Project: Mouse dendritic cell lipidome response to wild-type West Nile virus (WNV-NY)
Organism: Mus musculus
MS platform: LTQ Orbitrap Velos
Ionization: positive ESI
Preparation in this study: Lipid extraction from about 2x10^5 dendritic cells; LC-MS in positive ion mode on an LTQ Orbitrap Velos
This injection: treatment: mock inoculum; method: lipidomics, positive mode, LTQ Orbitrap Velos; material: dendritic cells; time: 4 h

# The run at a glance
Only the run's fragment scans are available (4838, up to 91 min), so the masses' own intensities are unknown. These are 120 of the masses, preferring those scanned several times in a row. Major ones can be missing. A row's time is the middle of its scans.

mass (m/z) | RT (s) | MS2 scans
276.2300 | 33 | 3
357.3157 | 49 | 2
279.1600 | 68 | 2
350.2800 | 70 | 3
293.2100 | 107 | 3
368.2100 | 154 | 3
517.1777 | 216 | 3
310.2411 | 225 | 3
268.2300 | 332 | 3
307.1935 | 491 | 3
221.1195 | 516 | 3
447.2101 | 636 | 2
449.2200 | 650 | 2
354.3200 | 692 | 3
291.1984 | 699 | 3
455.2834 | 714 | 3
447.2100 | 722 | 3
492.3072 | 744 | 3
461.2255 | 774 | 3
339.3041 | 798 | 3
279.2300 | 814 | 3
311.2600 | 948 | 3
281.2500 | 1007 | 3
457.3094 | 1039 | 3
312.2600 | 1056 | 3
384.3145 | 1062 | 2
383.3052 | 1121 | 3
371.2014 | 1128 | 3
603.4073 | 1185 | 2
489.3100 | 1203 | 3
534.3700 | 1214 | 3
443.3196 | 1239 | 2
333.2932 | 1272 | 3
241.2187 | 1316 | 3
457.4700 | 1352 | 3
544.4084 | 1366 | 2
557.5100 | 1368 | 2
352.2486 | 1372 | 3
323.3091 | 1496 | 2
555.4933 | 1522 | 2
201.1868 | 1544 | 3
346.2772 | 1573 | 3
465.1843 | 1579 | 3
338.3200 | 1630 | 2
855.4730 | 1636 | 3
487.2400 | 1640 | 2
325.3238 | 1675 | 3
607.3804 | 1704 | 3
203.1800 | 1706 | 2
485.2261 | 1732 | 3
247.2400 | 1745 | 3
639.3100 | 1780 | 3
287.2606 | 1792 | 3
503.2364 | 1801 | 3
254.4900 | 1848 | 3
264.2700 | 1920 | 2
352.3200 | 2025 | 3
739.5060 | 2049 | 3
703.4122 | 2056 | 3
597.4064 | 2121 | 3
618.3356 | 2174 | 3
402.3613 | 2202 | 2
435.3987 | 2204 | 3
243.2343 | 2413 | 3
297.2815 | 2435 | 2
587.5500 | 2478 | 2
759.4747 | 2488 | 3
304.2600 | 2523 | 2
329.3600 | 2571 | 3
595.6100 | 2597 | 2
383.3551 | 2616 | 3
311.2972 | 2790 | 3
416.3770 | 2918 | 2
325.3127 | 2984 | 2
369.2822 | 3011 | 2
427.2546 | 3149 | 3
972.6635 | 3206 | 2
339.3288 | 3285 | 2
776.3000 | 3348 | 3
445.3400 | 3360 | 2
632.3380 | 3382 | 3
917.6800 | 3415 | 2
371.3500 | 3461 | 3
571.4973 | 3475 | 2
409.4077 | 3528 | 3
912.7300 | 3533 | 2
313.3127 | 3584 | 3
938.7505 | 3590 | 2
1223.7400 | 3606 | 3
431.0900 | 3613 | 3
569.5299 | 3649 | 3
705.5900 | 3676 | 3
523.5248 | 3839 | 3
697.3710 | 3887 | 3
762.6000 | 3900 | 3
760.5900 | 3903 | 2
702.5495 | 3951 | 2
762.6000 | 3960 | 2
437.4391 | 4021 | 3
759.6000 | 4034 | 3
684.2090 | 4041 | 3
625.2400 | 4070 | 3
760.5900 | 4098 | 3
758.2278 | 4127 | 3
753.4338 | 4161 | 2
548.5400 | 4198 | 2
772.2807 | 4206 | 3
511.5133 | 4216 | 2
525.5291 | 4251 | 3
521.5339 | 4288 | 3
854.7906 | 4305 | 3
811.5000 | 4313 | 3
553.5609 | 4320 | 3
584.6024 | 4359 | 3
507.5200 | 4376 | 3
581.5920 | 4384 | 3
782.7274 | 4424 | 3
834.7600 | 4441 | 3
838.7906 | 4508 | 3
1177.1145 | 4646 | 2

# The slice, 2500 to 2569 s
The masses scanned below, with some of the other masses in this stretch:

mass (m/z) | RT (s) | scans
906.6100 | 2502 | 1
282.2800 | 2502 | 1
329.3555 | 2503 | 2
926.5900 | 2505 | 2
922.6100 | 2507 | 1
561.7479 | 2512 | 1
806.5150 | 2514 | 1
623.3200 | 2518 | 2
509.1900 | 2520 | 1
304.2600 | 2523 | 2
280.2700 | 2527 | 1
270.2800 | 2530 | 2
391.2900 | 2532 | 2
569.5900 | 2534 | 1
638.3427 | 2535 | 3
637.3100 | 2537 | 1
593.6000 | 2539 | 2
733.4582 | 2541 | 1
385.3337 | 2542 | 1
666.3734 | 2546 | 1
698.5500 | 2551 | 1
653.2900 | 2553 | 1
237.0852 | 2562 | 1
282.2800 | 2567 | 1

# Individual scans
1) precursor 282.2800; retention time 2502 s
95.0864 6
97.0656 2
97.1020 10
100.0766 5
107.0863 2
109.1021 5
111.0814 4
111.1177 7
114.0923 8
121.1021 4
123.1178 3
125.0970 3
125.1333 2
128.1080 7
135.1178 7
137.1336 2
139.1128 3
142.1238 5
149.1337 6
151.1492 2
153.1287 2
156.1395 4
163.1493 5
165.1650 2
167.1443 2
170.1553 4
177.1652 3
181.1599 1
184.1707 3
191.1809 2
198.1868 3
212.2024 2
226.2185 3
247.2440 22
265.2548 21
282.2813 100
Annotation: Tentatively the lipid FA 18:1 amide (C18H35NO, [M+H]+).
Assigned peaks: 95.0864 C7H11+; 97.0656 C6H9O+; 97.1020 C7H13+; 100.0766 C5H10NO+; 107.0863 C8H11+; 109.1021 C8H13+; 111.0814 C7H11O+; 111.1177 C8H15+; 114.0923 C6H12NO+; 121.1021 C9H13+; 123.1178 C9H15+; 125.0970 C8H13O+; 125.1333 C9H17+; 128.1080 C7H14NO+; 135.1178 C10H15+; 137.1336 C10H17+; 139.1128 C9H15O+; 142.1238 C8H16NO+; 149.1337 C11H17+; 151.1492 C11H19+; 153.1287 C10H17O+; 156.1395 C9H18NO+; 165.1650 C12H21+; 167.1443 C11H19O+; 170.1553 C10H20NO+; 181.1599 C12H21O+; 184.1707 C11H22NO+ (C7H14 lost); 198.1868 C12H24NO+ (C6H12 lost); 212.2024 C13H26NO+ (C5H10 lost); 226.2185 C14H28NO+ (C4H8 lost); 247.2440 C18H31+ (H2O + NH3 lost); 265.2548 C18H33O+ (NH3 lost); 282.2813 C18H36NO+ precursor

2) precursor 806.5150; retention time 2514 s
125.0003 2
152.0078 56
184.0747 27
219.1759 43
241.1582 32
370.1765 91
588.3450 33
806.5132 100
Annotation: Tentatively CC(C)Cc1cc(Cn2c(=O)n(Cc3cc(CC(C)C)c(O)c(C(C)(C)C)c3)c(=O)n(Cc3cc(CC(C)C)c(O)c(C(C)(C)C)c3)c2=O)cc(C(C)(C)C)c1O or a related isomer (C48H69N3O6, [M+Na]+).
Assigned peaks: 152.0078 C3H3N3NaO3+; 184.0747 C10H11NNaO+; 219.1759 C15H23O+; 241.1582 C15H22NaO+; 370.1765 C18H25N3NaO4+; 588.3450 C33H47N3NaO5+; 806.5132 C48H69N3NaO6+ precursor

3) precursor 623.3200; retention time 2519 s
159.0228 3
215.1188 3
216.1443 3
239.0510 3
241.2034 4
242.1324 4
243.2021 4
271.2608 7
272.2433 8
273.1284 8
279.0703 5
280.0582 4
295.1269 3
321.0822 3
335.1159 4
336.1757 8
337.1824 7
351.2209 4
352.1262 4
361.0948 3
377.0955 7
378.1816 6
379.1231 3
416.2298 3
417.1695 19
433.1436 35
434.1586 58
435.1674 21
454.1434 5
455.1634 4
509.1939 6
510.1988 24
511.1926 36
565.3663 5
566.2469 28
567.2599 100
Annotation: Ion formula probably C29H48N2NaO11+.

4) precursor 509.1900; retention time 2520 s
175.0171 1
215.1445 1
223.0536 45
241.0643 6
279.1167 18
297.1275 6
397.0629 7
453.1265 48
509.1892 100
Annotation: Likely metal adduct ion.

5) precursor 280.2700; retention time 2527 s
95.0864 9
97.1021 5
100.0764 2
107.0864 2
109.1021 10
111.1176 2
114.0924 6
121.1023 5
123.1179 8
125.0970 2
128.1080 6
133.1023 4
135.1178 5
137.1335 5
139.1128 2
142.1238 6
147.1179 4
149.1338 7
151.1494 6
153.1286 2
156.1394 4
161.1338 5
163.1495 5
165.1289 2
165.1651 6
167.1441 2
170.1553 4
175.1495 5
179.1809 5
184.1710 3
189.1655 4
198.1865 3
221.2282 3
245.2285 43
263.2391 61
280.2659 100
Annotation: Not annotated.

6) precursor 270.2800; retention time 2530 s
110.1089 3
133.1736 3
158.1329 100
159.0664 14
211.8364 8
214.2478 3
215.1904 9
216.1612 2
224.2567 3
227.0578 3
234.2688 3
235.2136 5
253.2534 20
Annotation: Neutral losses: NH3 to 253.2534.

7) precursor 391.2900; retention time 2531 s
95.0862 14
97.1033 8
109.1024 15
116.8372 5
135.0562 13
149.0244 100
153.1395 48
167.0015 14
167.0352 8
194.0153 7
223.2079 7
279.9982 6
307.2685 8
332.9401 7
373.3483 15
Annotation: Small ions: 153.1395 C9H17N2+, 109.1024 C8H13+, 95.0862 C7H11+.

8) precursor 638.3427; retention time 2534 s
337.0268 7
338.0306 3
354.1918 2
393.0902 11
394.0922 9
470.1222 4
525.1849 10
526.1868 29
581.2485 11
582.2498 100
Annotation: Ion formula probably C33H54NO7P2+. This ion alone may not settle the call. Some main peaks are unassigned, so the spectrum may be mixed.

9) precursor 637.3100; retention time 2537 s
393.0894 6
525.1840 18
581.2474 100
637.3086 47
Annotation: Neutral losses: C4H8 to 581.2474. Ranked ion formulas (unconfirmed): C29H49O15+, score 0.13.

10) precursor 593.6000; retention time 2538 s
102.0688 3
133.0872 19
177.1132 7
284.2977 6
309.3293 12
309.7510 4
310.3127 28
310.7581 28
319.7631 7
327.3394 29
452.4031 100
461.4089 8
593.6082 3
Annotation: Ion formula probably C38H77N2O2+. Some main peaks are unassigned, so the spectrum may be mixed.

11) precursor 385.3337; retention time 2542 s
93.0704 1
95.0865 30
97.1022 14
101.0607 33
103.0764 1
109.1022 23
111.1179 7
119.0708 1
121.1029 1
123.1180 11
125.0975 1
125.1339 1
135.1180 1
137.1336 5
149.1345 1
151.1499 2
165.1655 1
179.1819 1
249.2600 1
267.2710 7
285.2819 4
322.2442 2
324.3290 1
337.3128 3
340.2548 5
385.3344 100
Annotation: Composition C23H45O4+; not identified further.
Assigned peaks: 95.0865 C7H11+; 97.1022 C7H13+; 101.0607 C5H9O2+; 103.0764 C5H11O2+; 109.1022 C8H13+; 111.1179 C8H15+; 123.1180 C9H15+; 125.1339 C9H17+; 137.1336 C10H17+; 151.1499 C11H19+; 249.2600 C18H33+; 267.2710 C18H35O+; 285.2819 C18H37O2+; 337.3128 C22H41O2+ (CH4O2 lost); 385.3344 C23H45O4+ precursor
Chance of each structure for C23H44O4 [M+H]+: [3-(hydroxymethyl)oxetan-3-yl]methyl octadecanoate, CCCCCCCCCCCCCCCCCC(=O)OCC1(CO)COC1: 0.40; none of these: 0.60

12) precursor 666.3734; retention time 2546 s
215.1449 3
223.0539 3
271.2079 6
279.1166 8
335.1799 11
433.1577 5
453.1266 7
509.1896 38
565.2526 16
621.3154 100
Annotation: Neutral losses: C2H7N to 621.3154. Ranked ion formulas (unconfirmed): C29H57NNaO14+, score 0.17.

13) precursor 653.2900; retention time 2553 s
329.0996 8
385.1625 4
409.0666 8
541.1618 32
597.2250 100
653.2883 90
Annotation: Neutral losses: C4H8 to 597.2250. Ranked ion formulas (unconfirmed): C29H49O14S+, score 0.39.

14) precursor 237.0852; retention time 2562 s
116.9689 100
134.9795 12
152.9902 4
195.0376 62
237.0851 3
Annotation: Likely calcium adduct ion: CaC8H21O3S+.

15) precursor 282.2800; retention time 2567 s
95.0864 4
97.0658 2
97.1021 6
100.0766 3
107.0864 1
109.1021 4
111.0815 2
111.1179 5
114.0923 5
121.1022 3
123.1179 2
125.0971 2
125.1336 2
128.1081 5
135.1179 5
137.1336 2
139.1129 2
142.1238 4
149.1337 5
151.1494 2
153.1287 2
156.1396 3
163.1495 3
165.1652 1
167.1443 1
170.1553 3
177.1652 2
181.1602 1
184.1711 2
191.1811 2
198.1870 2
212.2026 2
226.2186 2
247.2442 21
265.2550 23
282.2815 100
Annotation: Tentatively the lipid FA 18:1 amide (C18H35NO, [M+H]+).
Assigned peaks: 95.0864 C7H11+; 97.0658 C6H9O+; 97.1021 C7H13+; 100.0766 C5H10NO+; 107.0864 C8H11+; 109.1021 C8H13+; 111.0815 C7H11O+; 111.1179 C8H15+; 114.0923 C6H12NO+; 121.1022 C9H13+; 123.1179 C9H15+; 125.0971 C8H13O+; 125.1336 C9H17+; 128.1081 C7H14NO+; 135.1179 C10H15+; 137.1336 C10H17+; 139.1129 C9H15O+; 142.1238 C8H16NO+; 149.1337 C11H17+; 151.1494 C11H19+; 153.1287 C10H17O+; 156.1396 C9H18NO+; 165.1652 C12H21+; 167.1443 C11H19O+; 170.1553 C10H20NO+; 181.1602 C12H21O+; 184.1711 C11H22NO+ (C7H14 lost); 198.1870 C12H24NO+ (C6H12 lost); 212.2026 C13H26NO+ (C5H10 lost); 226.2186 C14H28NO+ (C4H8 lost); 247.2442 C18H31+ (H2O + NH3 lost); 265.2550 C18H33O+ (NH3 lost); 282.2815 C18H36NO+ precursor

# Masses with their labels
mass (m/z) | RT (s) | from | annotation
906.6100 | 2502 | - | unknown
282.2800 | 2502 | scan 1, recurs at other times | tentatively FA 18:1 amide, C18H35NO [M+H]+, usually a lab contaminant (perhaps background, or a peak's tail)
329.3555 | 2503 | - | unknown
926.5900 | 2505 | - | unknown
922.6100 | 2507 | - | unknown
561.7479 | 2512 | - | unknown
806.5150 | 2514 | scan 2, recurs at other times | tentatively CC(C)Cc1cc(Cn2c(=O)n(Cc3cc(CC(C)C)c(O)c(C(C)(C)C)c3)c(=O)n(Cc3cc(CC(C)C)c(O)c(C(C)(C)C)c3)c2=O)cc(C(C)(C)C)c1O or an isomer, C48H69N3O6 [M+Na]+, usually a lab contaminant (perhaps background, or a peak's tail)
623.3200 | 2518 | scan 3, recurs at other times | tentatively C29H48N2NaO11+ (perhaps background, or a peak's tail)
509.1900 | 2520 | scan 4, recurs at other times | probably a metal adduct ion (perhaps background, or a peak's tail)
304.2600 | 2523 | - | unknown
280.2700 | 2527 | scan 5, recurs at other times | unknown (perhaps background, or a peak's tail)
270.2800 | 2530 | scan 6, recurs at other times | unknown (perhaps background, or a peak's tail)
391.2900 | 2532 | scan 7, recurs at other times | unknown (perhaps background, or a peak's tail)
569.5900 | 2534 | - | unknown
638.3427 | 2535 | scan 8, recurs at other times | tentatively C33H54NO7P2+ (the spectrum may be mixed) (perhaps background, or a peak's tail)
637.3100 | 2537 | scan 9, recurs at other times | unknown (perhaps background, or a peak's tail)
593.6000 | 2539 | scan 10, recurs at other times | tentatively C38H77N2O2+ (the spectrum may be mixed) (perhaps background, or a peak's tail)
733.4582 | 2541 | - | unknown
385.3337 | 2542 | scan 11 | C23H45O4+
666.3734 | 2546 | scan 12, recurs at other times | unknown (perhaps background, or a peak's tail)
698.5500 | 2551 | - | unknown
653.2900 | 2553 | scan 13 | unknown
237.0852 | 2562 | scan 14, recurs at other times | probably a calcium adduct ion (perhaps background, or a peak's tail)
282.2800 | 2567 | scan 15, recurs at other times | tentatively FA 18:1 amide, C18H35NO [M+H]+, usually a lab contaminant (perhaps background, or a peak's tail)